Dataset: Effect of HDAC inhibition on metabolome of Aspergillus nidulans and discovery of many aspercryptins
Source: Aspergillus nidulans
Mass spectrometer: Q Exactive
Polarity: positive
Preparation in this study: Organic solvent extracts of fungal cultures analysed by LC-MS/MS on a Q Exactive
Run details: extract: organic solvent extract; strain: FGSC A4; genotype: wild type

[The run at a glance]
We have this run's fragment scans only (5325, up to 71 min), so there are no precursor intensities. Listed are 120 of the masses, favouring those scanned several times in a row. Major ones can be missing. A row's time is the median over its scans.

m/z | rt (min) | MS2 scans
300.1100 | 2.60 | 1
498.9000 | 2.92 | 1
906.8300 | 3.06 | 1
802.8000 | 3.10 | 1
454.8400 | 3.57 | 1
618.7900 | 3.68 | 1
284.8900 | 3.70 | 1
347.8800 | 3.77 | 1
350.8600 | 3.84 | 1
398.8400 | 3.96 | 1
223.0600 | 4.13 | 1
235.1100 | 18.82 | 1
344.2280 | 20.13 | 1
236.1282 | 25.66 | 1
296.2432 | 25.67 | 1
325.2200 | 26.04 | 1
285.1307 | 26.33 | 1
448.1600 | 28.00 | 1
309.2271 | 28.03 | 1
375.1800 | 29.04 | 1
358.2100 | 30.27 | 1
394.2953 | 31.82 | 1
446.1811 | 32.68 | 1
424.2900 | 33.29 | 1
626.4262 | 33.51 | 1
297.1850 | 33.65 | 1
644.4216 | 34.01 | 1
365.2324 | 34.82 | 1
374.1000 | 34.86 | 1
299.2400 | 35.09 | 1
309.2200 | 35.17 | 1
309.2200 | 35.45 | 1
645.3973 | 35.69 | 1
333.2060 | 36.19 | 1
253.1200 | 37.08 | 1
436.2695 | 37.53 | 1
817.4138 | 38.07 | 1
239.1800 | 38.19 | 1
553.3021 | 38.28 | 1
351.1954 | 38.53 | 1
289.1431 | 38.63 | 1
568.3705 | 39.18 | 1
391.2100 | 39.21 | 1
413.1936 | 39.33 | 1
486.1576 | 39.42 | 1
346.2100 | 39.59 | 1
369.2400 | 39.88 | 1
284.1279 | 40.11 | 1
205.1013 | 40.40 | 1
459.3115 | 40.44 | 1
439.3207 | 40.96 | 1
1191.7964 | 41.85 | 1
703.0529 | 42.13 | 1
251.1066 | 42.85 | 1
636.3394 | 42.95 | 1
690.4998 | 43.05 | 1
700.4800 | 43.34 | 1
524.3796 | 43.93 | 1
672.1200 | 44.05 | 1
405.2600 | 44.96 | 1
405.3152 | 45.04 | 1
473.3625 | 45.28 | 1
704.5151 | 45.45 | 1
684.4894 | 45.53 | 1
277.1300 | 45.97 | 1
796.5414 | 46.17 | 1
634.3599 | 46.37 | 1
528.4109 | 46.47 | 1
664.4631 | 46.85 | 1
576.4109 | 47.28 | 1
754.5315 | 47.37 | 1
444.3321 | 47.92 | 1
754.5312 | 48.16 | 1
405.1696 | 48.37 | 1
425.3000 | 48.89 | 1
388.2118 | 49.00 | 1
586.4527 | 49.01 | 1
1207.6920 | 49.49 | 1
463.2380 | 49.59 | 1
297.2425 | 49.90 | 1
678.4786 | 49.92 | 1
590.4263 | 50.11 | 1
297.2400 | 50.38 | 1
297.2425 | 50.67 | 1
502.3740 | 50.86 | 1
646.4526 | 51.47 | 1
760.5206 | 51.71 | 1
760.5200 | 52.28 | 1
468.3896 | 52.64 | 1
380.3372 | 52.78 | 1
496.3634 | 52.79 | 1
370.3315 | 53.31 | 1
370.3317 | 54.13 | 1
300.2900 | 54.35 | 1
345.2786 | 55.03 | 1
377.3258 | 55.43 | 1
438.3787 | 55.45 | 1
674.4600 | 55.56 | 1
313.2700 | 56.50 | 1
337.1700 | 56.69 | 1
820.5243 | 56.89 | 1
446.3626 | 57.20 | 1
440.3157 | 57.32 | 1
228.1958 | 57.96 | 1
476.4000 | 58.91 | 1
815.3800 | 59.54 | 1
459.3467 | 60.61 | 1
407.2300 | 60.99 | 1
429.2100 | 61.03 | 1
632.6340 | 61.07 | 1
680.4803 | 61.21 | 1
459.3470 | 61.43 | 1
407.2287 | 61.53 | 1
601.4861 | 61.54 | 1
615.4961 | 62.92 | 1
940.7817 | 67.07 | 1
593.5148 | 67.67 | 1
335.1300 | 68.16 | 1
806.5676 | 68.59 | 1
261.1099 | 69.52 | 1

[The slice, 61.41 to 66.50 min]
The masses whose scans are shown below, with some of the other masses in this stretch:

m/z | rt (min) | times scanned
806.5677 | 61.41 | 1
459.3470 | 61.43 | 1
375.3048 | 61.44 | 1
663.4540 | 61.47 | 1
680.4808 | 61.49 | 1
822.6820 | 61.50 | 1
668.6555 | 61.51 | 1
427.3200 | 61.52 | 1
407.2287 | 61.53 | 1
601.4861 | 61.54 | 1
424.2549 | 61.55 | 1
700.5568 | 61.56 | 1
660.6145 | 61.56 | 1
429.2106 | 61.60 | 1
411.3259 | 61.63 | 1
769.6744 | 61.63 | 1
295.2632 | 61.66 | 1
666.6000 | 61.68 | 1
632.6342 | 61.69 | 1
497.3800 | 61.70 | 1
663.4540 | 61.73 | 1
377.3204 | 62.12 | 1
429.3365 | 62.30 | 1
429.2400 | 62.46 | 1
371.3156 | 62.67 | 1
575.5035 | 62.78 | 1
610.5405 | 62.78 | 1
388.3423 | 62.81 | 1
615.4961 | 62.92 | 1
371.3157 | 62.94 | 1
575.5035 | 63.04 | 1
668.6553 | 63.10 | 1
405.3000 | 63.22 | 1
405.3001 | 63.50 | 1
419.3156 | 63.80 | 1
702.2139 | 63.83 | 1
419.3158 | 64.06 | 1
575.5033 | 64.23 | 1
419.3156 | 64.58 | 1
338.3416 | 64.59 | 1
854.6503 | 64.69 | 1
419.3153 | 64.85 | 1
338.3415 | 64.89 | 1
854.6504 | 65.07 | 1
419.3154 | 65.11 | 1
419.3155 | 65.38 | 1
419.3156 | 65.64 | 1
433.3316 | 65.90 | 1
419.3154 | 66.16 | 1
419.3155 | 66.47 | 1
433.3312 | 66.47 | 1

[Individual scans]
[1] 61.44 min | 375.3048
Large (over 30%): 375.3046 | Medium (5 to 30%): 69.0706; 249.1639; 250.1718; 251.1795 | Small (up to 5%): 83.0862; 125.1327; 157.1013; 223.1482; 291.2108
The ion is C28H39+. (p = 1.00).
Peak formulas, by exact mass: 69.0706: C5H9+; 83.0862: C6H11+; 125.1327: C9H17+; 157.1013: C12H13+; 223.1482: C17H19+; 249.1639: C19H21+; 250.1718: C19H22+•; 251.1795: C19H23+; 291.2108: C22H27+ (C6H12 lost); 375.3046: C28H39+ (precursor)

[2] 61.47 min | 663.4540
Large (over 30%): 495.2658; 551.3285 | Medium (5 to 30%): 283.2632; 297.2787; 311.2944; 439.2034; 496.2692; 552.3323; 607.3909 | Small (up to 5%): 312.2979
[M+H]+ of C42H63O4P; probably Tris(2,4-di-tert-butylphenyl)phosphate, CC(C)(C)c1ccc(OP(=O)(Oc2ccc(C(C)(C)C)cc2C(C)(C)C)Oc2ccc(C(C)(C)C)cc2C(C)(C)C)c(C(C)(C)C)c1 or a near isomer. (p = 0.74). Likely class: Organic phosphoric acids and derivatives.
Ranked candidates for C42H63O4P [M+H]+: Tris(2,4-di-tert-butylphenyl)phosphate, CC(C)(C)c1ccc(OP(=O)(Oc2ccc(C(C)(C)C)cc2C(C)(C)C)Oc2ccc(C(C)(C)C)cc2C(C)(C)C)c(C(C)(C)C)c1 39%; tris(3,5-ditert-butylphenyl) phosphate, CC(C)(C)c1cc(OP(=O)(Oc2cc(C(C)(C)C)cc(C(C)(C)C)c2)Oc2cc(C(C)(C)C)cc(C(C)(C)C)c2)cc(C(C)(C)C)c1 4%; something else 57%
Peak formulas, by exact mass: 439.2034: C26H32O4P+; 495.2658: C30H40O4P+; 551.3285: C34H48O4P+; 607.3909: C38H56O4P+ (C4H8 lost)

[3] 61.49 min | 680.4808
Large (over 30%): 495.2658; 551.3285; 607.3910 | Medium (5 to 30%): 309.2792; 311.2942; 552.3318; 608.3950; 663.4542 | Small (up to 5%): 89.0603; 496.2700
Tentatively Tris(2,4-di-tert-butylphenyl)phosphate, CC(C)(C)c1ccc(OP(=O)(Oc2ccc(C(C)(C)C)cc2C(C)(C)C)Oc2ccc(C(C)(C)C)cc2C(C)(C)C)c(C(C)(C)C)c1 (C42H63O4P, [M+NH4]+). (p = 0.51).
Ranked candidates for C42H63O4P [M+NH4]+: Tris(2,4-di-tert-butylphenyl)phosphate, CC(C)(C)c1ccc(OP(=O)(Oc2ccc(C(C)(C)C)cc2C(C)(C)C)Oc2ccc(C(C)(C)C)cc2C(C)(C)C)c(C(C)(C)C)c1 51%; something else 49%
Peak formulas, by exact mass: 495.2658: C30H40O4P+; 551.3285: C34H48O4P+; 607.3910: C38H56O4P+ (C4H11N lost); 663.4542: C42H64O4P+ (NH3 lost)

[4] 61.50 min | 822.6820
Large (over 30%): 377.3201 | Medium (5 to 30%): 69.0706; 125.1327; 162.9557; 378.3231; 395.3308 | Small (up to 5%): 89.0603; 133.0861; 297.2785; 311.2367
Small ions: 125.1327 C9H17+, 69.0706 C5H9+.

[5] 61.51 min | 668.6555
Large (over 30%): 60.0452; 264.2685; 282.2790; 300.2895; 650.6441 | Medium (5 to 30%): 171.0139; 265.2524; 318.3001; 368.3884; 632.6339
Tentatively the lipid Cer 42:0;O3 (C42H85NO4, [M+H]+). (p = 0.53).
Peak formulas, by exact mass: 60.0452: C2H6NO+; 264.2685: C18H34N+; 265.2524: C18H33O+; 282.2790: C18H36NO+; 300.2895: C18H38NO2+; 318.3001: C18H40NO3+; 368.3884: C24H50NO+; 632.6339: C42H82NO2+ (2 H2O lost); 650.6441: C42H84NO3+ (H2O lost)

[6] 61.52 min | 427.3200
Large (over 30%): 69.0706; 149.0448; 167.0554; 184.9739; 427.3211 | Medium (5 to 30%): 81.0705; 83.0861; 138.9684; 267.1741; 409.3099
Ion formula probably C28H43O3+. Some main peaks are unassigned, so the spectrum may be mixed.

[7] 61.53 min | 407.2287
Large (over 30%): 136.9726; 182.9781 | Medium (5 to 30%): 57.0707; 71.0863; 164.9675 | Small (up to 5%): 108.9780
C20H39O4S2+; most likely C20H38O4S2 as [M+H]+. No structure assigned. (p = 0.89).
Ranked candidates for C20H38O4S2 [M+H]+: CCCCC(CC)COC(=O)CSSCC(=O)OCC(CC)CCCC 40%; CC(C)CCCCCOC(=O)CSSCC(=O)OCCCCCC(C)C 6%; octyl 2-[(2-octoxy-2-oxoethyl)disulfanyl]acetate, CCCCCCCCOC(=O)CSSCC(=O)OCCCCCCCC 4%; something else 50%
Peak formulas, by exact mass: 57.0707: C4H9+; 71.0863: C5H11+; 136.9726: C3H5O2S2+; 164.9675: C4H5O3S2+; 182.9781: C4H7O4S2+

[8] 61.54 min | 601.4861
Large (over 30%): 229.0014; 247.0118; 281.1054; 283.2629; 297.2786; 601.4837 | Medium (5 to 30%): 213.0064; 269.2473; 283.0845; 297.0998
No confident match or formula.

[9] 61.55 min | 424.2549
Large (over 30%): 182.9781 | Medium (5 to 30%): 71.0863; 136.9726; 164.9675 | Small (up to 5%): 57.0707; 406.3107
Comes out with scan 7, and together they fit one molecule, C20H38O4S2, as [M+H]+ there and [M+NH4]+ here. The ion is then C20H42NO4S2+.
Ranked candidates for C20H38O4S2 [M+NH4]+: CCCCC(CC)COC(=O)CSSCC(=O)OCC(CC)CCCC 21%; CC(C)CCCCCOC(=O)CSSCC(=O)OCCCCCC(C)C 7%; octyl 2-[(2-octoxy-2-oxoethyl)disulfanyl]acetate, CCCCCCCCOC(=O)CSSCC(=O)OCCCCCCCC 4%; CCCCCC(CC)OC(=O)CSSCC(=O)OC(CC)CCCCC 4%; something else 64%
Peak formulas, by exact mass: 71.0863: C5H11+; 136.9726: C3H5O2S2+; 164.9675: C4H5O3S2+; 182.9781: C4H7O4S2+

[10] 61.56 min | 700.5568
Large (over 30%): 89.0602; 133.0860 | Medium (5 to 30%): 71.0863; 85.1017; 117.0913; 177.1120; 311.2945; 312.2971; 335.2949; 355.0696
C36H78NO11+; most likely C36H74O11 as [M+NH4]+. No structure assigned. (p = 0.94).
Ranked candidates for C36H74O11 [M+NH4]+: CCCCCCCCCCCCCCCCOCCOCCOCCOCCOCCOCCOCCOCCOCCOCCO 51%; something else 49%
Peak formulas, by exact mass: 71.0863: C5H11+; 85.1017: C6H13+; 89.0602: C4H9O2+; 117.0913: C6H13O2+; 133.0860: C6H13O3+; 177.1120: C8H17O4+; 311.2945: C20H39O2+; 335.2949: C22H39O2+

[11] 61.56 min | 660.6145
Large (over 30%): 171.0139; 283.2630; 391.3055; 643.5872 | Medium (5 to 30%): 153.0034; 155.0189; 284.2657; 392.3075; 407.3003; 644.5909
Ion formula probably C39H82NO6+. (p = 0.53).
Peak formulas, by exact mass: 283.2630: C18H35O2+; 391.3055: C21H43O6+; 643.5872: C39H79O6+ (NH3 lost)

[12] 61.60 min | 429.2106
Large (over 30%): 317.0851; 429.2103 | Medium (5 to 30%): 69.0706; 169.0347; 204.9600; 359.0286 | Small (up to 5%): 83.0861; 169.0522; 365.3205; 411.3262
Appears at about the same time as scan 7, and the two masses fit one molecule, C20H38O4S2, as [M+H]+ there and [M+Na]+ here. That would make the ion C20H38NaO4S2+.
Peak formulas, by exact mass: 69.0706: C5H9+; 83.0861: C6H11+; 169.0347: C5H13O2S2+; 204.9600: C4H6NaO4S2+; 317.0851: C12H22NaO4S2+; 429.2103: C20H38NaO4S2+ (precursor)

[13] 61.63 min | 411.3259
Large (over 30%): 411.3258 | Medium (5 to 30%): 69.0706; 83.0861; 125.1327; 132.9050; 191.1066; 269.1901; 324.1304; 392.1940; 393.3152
The ion is best explained as C28H43O2+.
Peak formulas, by exact mass: 69.0706: C5H9+; 83.0861: C6H11+; 125.1327: C9H17+; 191.1066: C12H15O2+; 269.1901: C19H25O+; 393.3152: C28H41O+ (H2O lost); 411.3258: C28H43O2+ (precursor)

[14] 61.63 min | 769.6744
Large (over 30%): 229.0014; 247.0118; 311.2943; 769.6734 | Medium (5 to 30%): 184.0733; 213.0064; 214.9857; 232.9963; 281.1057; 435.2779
Unassigned.

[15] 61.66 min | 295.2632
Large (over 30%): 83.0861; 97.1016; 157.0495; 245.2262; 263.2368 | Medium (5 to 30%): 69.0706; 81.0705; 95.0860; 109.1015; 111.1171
C19H35O2+; most likely C19H34O2 as [M+H]+. No structure assigned. (p = 0.82). Likely class: Fatty Acyls.
Peak formulas, by exact mass: 69.0706: C5H9+; 81.0705: C6H9+; 83.0861: C6H11+; 95.0860: C7H11+; 97.1016: C7H13+; 109.1015: C8H13+; 111.1171: C8H15+; 245.2262: C18H29+; 263.2368: C18H31O+ (CH4O lost)

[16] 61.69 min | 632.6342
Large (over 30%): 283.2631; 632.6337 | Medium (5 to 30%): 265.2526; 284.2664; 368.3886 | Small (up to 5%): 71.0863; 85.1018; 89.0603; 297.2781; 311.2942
Ion formula probably C42H82NO2+. The call may need more than this one scan. (p = 0.60).
Peak formulas, by exact mass: 71.0863: C5H11+; 265.2526: C18H33O+; 283.2631: C18H35O2+; 368.3886: C24H50NO+; 632.6337: C42H82NO2+ (precursor)

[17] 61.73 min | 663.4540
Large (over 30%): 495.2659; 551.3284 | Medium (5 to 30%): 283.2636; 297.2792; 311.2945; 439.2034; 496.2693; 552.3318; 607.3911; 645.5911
[M+H]+ of C42H63O4P; probably Tris(2,4-di-tert-butylphenyl)phosphate, CC(C)(C)c1ccc(OP(=O)(Oc2ccc(C(C)(C)C)cc2C(C)(C)C)Oc2ccc(C(C)(C)C)cc2C(C)(C)C)c(C(C)(C)C)c1 or a near isomer. (p = 0.73).
Ranked candidates for C42H63O4P [M+H]+: Tris(2,4-di-tert-butylphenyl)phosphate, CC(C)(C)c1ccc(OP(=O)(Oc2ccc(C(C)(C)C)cc2C(C)(C)C)Oc2ccc(C(C)(C)C)cc2C(C)(C)C)c(C(C)(C)C)c1 38%; tris(3,5-ditert-butylphenyl) phosphate, CC(C)(C)c1cc(OP(=O)(Oc2cc(C(C)(C)C)cc(C(C)(C)C)c2)Oc2cc(C(C)(C)C)cc(C(C)(C)C)c2)cc(C(C)(C)C)c1 4%; something else 58%
Peak formulas, by exact mass: 439.2034: C26H32O4P+; 495.2659: C30H40O4P+; 551.3284: C34H48O4P+; 607.3911: C38H56O4P+ (C4H8 lost)

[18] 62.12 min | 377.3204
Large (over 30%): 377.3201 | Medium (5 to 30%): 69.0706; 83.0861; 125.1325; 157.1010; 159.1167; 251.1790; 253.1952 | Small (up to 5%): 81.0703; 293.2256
C28H41+; most likely C28H44O2 as [M+H-2H2O]+. No structure assigned. (p = 0.79).
Ranked candidates for C28H44O2 [M+H-2H2O]+: 5,6-Epoxyergosterol, CC(C)C(C)C=CC(C)C1CCC2C3=CC4OC45CC(O)CCC5(C)C3CCC21C 14%; CC(C)C(C)C=CC(C)C1CCC2C3=CCC4(O)CC(O)CCC4(C)C3=CCC21C (in silico) 4%; CC(C)C(C)C=CC(C)C1CCC2C3=CC(O)C4=CC(O)CCC4(C)C3CCC21C (in silico) 4%; something else 78%
Peak formulas, by exact mass: 69.0706: C5H9+; 81.0703: C6H9+; 83.0861: C6H11+; 125.1325: C9H17+; 157.1010: C12H13+; 159.1167: C12H15+; 253.1952: C19H25+; 377.3201: C28H41+ (precursor)

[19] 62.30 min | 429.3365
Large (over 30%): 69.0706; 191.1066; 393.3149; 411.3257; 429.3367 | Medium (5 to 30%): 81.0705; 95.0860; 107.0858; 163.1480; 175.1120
Level 3: C28H44O3 | [M+H]+ | Ergosterol peroxide or isomer | CC(C)C(C)C=CC(C)C1CCC2C1(C)CCC1C23C=CC2(CC(O)CCC12C)OO3.
Peak formulas, by exact mass: 69.0706: C5H9+; 81.0705: C6H9+; 95.0860: C7H11+; 107.0858: C8H11+; 163.1480: C12H19+; 175.1120: C12H15O+; 191.1066: C12H15O2+; 393.3149: C28H41O+ (2 H2O lost); 411.3257: C28H43O2+ (H2O lost); 429.3367: C28H45O3+ (precursor)

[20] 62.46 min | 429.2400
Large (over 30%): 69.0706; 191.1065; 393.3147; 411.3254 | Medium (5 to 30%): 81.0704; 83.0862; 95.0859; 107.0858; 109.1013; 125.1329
Small ions: 125.1329 C9H17+, 109.1013 C8H13+, 107.0858 C8H11+, 95.0859 C7H11+, 83.0862 C6H11+, 81.0704 C6H9+, 69.0706 C5H9+.

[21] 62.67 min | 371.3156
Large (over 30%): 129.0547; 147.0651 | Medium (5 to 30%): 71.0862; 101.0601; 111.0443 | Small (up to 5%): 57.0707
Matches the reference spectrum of Di(2-ethylhexyl) adipate. Formula C22H42O4, ion [M+H]+, structure CCCCC(CC)COC(=O)CCCCC(=O)OCC(CC)CCCC.
Peak formulas, by exact mass: 57.0707: C4H9+; 71.0862: C5H11+; 101.0601: C5H9O2+; 111.0443: C6H7O2+; 129.0547: C6H9O3+; 147.0651: C6H11O4+

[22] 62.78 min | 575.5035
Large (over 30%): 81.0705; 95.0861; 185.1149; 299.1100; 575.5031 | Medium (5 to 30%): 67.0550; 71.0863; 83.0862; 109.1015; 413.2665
The ion is C37H67O4+. (p = 0.98).
Peak formulas, by exact mass: 67.0550: C5H7+; 71.0863: C5H11+; 81.0705: C6H9+; 83.0862: C6H11+; 95.0861: C7H11+; 109.1015: C8H13+; 575.5031: C37H67O4+ (precursor)

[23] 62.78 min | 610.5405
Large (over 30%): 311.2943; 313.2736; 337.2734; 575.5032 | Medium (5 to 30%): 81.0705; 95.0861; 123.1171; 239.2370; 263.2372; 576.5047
DG 16:0_18:2, C37H68O5, [M+NH4]+; diacylglycerol by its class-specific fragments.
Peak formulas, by exact mass: 81.0705: C6H9+; 95.0861: C7H11+; 123.1171: C9H15+; 239.2370: C16H31O+; 263.2372: C18H31O+; 311.2943: C20H39O2+; 313.2736: C19H37O3+; 337.2734: C21H37O3+; 575.5032: C37H67O4+ (H2O + NH3 lost)

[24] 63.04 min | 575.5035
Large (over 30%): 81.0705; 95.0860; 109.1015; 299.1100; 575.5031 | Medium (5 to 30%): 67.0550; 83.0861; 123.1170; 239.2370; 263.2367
C37H67O4+; most likely C37H68O5 as [M+H-H2O]+. No structure assigned. (p = 0.88). Likely class: Glycerolipids.
Peak formulas, by exact mass: 67.0550: C5H7+; 81.0705: C6H9+; 83.0861: C6H11+; 95.0860: C7H11+; 109.1015: C8H13+; 123.1170: C9H15+; 239.2370: C16H31O+; 575.5031: C37H67O4+ (precursor)

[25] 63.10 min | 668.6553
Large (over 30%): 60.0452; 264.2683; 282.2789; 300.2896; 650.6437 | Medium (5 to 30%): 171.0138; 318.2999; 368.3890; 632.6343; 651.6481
The ion is C42H86NO4+. (p = 1.00). Likely class: Sphingolipids.
Peak formulas, by exact mass: 60.0452: C2H6NO+; 264.2683: C18H34N+; 282.2789: C18H36NO+; 300.2896: C18H38NO2+; 368.3890: C24H50NO+; 632.6343: C42H82NO2+ (2 H2O lost)

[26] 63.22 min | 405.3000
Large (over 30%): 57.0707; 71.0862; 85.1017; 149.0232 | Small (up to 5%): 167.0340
C25H41O4+; most likely C25H40O4 as [M+H]+. No structure assigned. (p = 0.97).
Ranked candidates for C25H40O4 [M+H]+: 1-O-heptyl 2-O-(8-methylnonyl) benzene-1,2-dicarboxylate, CCCCCCCOC(=O)c1ccccc1C(=O)OCCCCCCCC(C)C 20%; CC(C)CCCCCCCOC(=O)c1ccccc1C(=O)OCCCCC(C)C (in silico) 10%; CC(C)CCCCCCOC(=O)c1ccccc1C(=O)OCCCCCC(C)C 5%; CCCCCCCCCCOC(=O)c1ccccc1C(=O)OC(C(C)C)C(C)C 4%; something else 61%
Peak formulas, by exact mass: 57.0707: C4H9+; 71.0862: C5H11+; 85.1017: C6H13+; 149.0232: C8H5O3+; 167.0340: C8H7O4+

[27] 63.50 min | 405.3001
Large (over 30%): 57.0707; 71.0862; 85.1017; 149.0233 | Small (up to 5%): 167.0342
C25H41O4+; most likely C25H40O4 as [M+H]+. No structure assigned. (p = 0.97).
Ranked candidates for C25H40O4 [M+H]+: 1-O-heptyl 2-O-(8-methylnonyl) benzene-1,2-dicarboxylate, CCCCCCCOC(=O)c1ccccc1C(=O)OCCCCCCCC(C)C 20%; CC(C)CCCCCCCOC(=O)c1ccccc1C(=O)OCCCCC(C)C (in silico) 10%; CC(C)CCCCCCOC(=O)c1ccccc1C(=O)OCCCCCC(C)C 5%; CCCCCCCCCCOC(=O)c1ccccc1C(=O)OC(C(C)C)C(C)C 4%; something else 61%
Peak formulas, by exact mass: 57.0707: C4H9+; 71.0862: C5H11+; 85.1017: C6H13+; 149.0233: C8H5O3+

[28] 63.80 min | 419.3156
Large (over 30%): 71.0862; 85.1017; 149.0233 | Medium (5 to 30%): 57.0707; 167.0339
C26H43O4+; most likely C26H42O4 as [M+H]+. No structure assigned. (p = 0.98).
Peak formulas, by exact mass: 57.0707: C4H9+; 71.0862: C5H11+; 85.1017: C6H13+; 149.0233: C8H5O3+; 167.0339: C8H7O4+

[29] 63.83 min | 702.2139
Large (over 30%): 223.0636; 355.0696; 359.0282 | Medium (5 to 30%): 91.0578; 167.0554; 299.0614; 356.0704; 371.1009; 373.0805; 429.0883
Likely siloxane background ion. (p = 0.95)

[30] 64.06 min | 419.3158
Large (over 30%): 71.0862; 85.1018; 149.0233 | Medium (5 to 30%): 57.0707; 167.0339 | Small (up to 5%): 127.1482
C26H43O4+; most likely C26H42O4 as [M+H]+. No structure assigned. (p = 0.98). Likely class: Benzene and substituted derivatives.
Peak formulas, by exact mass: 57.0707: C4H9+; 71.0862: C5H11+; 85.1018: C6H13+; 149.0233: C8H5O3+; 167.0339: C8H7O4+

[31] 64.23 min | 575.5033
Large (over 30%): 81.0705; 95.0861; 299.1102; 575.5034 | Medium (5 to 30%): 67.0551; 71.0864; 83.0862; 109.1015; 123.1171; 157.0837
The ion is C37H67O4+. (p = 0.99).
Peak formulas, by exact mass: 67.0551: C5H7+; 71.0864: C5H11+; 81.0705: C6H9+; 83.0862: C6H11+; 95.0861: C7H11+; 109.1015: C8H13+; 123.1171: C9H15+; 575.5034: C37H67O4+ (precursor)

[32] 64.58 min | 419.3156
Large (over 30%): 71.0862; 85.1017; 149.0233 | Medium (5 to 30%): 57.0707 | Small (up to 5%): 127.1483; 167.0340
C26H43O4+; most likely C26H42O4 as [M+H]+. No structure assigned. (p = 0.97). Likely class: Benzene and substituted derivatives.
Peak formulas, by exact mass: 57.0707: C4H9+; 71.0862: C5H11+; 85.1017: C6H13+; 149.0233: C8H5O3+

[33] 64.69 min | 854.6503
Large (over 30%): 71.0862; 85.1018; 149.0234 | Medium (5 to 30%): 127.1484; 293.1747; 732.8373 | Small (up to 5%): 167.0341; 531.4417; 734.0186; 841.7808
Ion formula probably C52H88NO8+. This ion alone may not settle the call. (p = 0.56).
Peak formulas, by exact mass: 71.0862: C5H11+; 85.1018: C6H13+; 127.1484: C9H19+; 149.0234: C8H5O3+; 293.1747: C17H25O4+

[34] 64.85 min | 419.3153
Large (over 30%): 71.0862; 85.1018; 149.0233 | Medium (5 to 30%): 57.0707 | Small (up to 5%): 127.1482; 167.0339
C26H43O4+; most likely C26H42O4 as [M+H]+. No structure assigned. (p = 0.98). Likely class: Benzene and substituted derivatives.
Peak formulas, by exact mass: 57.0707: C4H9+; 71.0862: C5H11+; 85.1018: C6H13+; 149.0233: C8H5O3+; 167.0339: C8H7O4+

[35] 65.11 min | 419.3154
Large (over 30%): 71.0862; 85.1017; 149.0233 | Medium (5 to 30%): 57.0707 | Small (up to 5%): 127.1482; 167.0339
C26H43O4+; most likely C26H42O4 as [M+H]+. No structure assigned. (p = 0.98).
Peak formulas, by exact mass: 57.0707: C4H9+; 71.0862: C5H11+; 85.1017: C6H13+; 149.0233: C8H5O3+

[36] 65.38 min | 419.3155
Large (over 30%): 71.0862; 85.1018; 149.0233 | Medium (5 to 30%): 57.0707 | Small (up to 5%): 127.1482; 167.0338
C26H43O4+; most likely C26H42O4 as [M+H]+. No structure assigned. (p = 0.99).
Peak formulas, by exact mass: 57.0707: C4H9+; 71.0862: C5H11+; 85.1018: C6H13+; 149.0233: C8H5O3+

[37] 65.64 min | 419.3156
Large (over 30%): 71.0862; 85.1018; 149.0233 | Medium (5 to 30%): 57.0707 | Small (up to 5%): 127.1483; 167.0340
C26H43O4+; most likely C26H42O4 as [M+H]+. No structure assigned. (p = 0.99).
Peak formulas, by exact mass: 57.0707: C4H9+; 71.0862: C5H11+; 85.1018: C6H13+; 149.0233: C8H5O3+

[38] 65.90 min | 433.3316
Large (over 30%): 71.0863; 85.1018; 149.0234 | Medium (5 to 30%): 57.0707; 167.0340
C27H45O4+; most likely C27H44O4 as [M+H]+. No structure assigned. (p = 0.92).
Ranked candidates for C27H44O4 [M+H]+: CC(C)CCCCCCCOC(=O)c1ccccc1C(=O)OCCCCCCC(C)C 14%; 2-O-decyl 1-O-nonyl benzene-1,2-dicarboxylate, CCCCCCCCCCOC(=O)c1ccccc1C(=O)OCCCCCCCCC 9%; something else 77%
Peak formulas, by exact mass: 57.0707: C4H9+; 71.0863: C5H11+; 85.1018: C6H13+; 149.0234: C8H5O3+; 167.0340: C8H7O4+

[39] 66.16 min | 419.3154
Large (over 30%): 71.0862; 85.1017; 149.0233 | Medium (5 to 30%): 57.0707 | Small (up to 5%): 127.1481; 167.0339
C26H43O4+; most likely C26H42O4 as [M+H]+. No structure assigned. (p = 0.99). Likely class: Benzene and substituted derivatives.
Peak formulas, by exact mass: 57.0707: C4H9+; 71.0862: C5H11+; 85.1017: C6H13+; 149.0233: C8H5O3+; 167.0339: C8H7O4+

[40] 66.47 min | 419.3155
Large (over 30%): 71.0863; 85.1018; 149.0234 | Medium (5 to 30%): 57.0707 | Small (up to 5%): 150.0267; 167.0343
C26H43O4+; most likely C26H42O4 as [M+H]+. No structure assigned. (p = 0.99).
Peak formulas, by exact mass: 57.0707: C4H9+; 71.0863: C5H11+; 85.1018: C6H13+; 149.0234: C8H5O3+

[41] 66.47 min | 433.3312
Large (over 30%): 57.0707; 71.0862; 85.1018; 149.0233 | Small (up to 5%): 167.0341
C27H45O4+; most likely C27H44O4 as [M+H]+. No structure assigned. (p = 0.92).
Ranked candidates for C27H44O4 [M+H]+: CC(C)CCCCCCCOC(=O)c1ccccc1C(=O)OCCCCCCC(C)C 14%; 2-O-decyl 1-O-nonyl benzene-1,2-dicarboxylate, CCCCCCCCCCOC(=O)c1ccccc1C(=O)OCCCCCCCCC 9%; something else 77%
Peak formulas, by exact mass: 57.0707: C4H9+; 71.0862: C5H11+; 85.1018: C6H13+; 149.0233: C8H5O3+

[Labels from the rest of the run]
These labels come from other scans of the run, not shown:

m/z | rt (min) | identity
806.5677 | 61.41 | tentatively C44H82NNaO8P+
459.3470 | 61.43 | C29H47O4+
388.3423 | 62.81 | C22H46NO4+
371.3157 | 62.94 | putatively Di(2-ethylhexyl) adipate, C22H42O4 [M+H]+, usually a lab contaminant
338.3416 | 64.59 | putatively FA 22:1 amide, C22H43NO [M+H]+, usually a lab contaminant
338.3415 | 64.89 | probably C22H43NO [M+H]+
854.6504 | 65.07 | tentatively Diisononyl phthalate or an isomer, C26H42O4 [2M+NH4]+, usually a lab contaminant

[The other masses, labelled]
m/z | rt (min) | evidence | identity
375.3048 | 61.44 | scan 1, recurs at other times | C28H39+ (perhaps background, or a peak's tail)
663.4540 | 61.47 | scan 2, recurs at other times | likely Tris(2,4-di-tert-butylphenyl)phosphate or an isomer, C42H63O4P [M+H]+, usually a lab contaminant (perhaps background, or a peak's tail)
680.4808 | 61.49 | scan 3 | tentatively Tris(2,4-di-tert-butylphenyl)phosphate, C42H63O4P [M+NH4]+, usually a lab contaminant
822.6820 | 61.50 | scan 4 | unknown
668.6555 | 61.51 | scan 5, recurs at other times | tentatively Cer 42:0;O3, C42H85NO4 [M+H]+ (perhaps background, or a peak's tail)
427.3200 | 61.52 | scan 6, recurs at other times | tentatively C28H43O3+ (the spectrum may be mixed) (perhaps background, or a peak's tail)
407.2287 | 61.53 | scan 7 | probably C20H38O4S2 [M+H]+
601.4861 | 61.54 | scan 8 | unknown
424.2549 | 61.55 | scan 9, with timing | probably [M+NH4]+ of the molecule that gives 407.2287 (C20H38O4S2)
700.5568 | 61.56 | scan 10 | probably C36H74O11 [M+NH4]+
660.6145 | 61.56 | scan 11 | tentatively C39H82NO6+
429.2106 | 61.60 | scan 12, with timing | probably [M+Na]+ of the molecule that gives 407.2287 (C20H38O4S2)
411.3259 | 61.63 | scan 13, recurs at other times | C28H43O2+ (perhaps background, or a peak's tail)
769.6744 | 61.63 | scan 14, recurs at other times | unknown (perhaps background, or a peak's tail)
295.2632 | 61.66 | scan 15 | probably C19H34O2 [M+H]+
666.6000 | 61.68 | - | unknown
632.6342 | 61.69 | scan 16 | tentatively C42H82NO2+
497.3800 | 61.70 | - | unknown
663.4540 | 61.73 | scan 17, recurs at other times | likely Tris(2,4-di-tert-butylphenyl)phosphate or an isomer, C42H63O4P [M+H]+, usually a lab contaminant (perhaps background, or a peak's tail)
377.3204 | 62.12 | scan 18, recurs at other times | probably C28H44O2 [M+H-2H2O]+ (perhaps background, or a peak's tail)
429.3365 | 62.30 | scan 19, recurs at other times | tentatively Ergosterol peroxide or an isomer, C28H44O3 [M+H]+ (perhaps background, or a peak's tail)
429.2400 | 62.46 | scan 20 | unknown
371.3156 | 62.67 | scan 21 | putatively Di(2-ethylhexyl) adipate, C22H42O4 [M+H]+, usually a lab contaminant
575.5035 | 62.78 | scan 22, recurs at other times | C37H67O4+ (perhaps background, or a peak's tail)
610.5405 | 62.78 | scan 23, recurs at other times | DG 16:0_18:2, C37H68O5 [M+NH4]+ (perhaps background, or a peak's tail)
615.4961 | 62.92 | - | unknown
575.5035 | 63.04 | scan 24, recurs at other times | probably C37H68O5 [M+H-H2O]+ (perhaps background, or a peak's tail)
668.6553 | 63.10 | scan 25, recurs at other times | C42H86NO4+ (perhaps background, or a peak's tail)
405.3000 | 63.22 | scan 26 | probably C25H40O4 [M+H]+
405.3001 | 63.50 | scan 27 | probably C25H40O4 [M+H]+
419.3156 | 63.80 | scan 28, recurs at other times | probably C26H42O4 [M+H]+ (perhaps background, or a peak's tail)
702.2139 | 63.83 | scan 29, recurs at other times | probably a siloxane background ion (perhaps background, or a peak's tail)
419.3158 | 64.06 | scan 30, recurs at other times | probably C26H42O4 [M+H]+ (perhaps background, or a peak's tail)
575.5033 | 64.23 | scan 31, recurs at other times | C37H67O4+ (perhaps background, or a peak's tail)
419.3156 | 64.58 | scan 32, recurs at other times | probably C26H42O4 [M+H]+ (perhaps background, or a peak's tail)
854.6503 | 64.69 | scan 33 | tentatively C52H88NO8+
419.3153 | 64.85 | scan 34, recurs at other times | probably C26H42O4 [M+H]+ (perhaps background, or a peak's tail)
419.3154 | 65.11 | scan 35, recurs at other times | probably C26H42O4 [M+H]+ (perhaps background, or a peak's tail)
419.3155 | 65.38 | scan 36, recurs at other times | probably C26H42O4 [M+H]+ (perhaps background, or a peak's tail)
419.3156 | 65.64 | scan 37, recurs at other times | probably C26H42O4 [M+H]+ (perhaps background, or a peak's tail)
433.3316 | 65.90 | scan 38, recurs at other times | probably C27H44O4 [M+H]+ (perhaps background, or a peak's tail)
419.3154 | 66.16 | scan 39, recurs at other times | probably C26H42O4 [M+H]+ (perhaps background, or a peak's tail)
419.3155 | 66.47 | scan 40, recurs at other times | probably C26H42O4 [M+H]+ (perhaps background, or a peak's tail)
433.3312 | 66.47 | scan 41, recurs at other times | probably C27H44O4 [M+H]+ (perhaps background, or a peak's tail)

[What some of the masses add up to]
- At 61.53 min, 3 masses probably come from one molecule, C20H38O4S2: 407.2287 [M+H]+, 429.2106 [M+Na]+ and 424.2549 [M+NH4]+.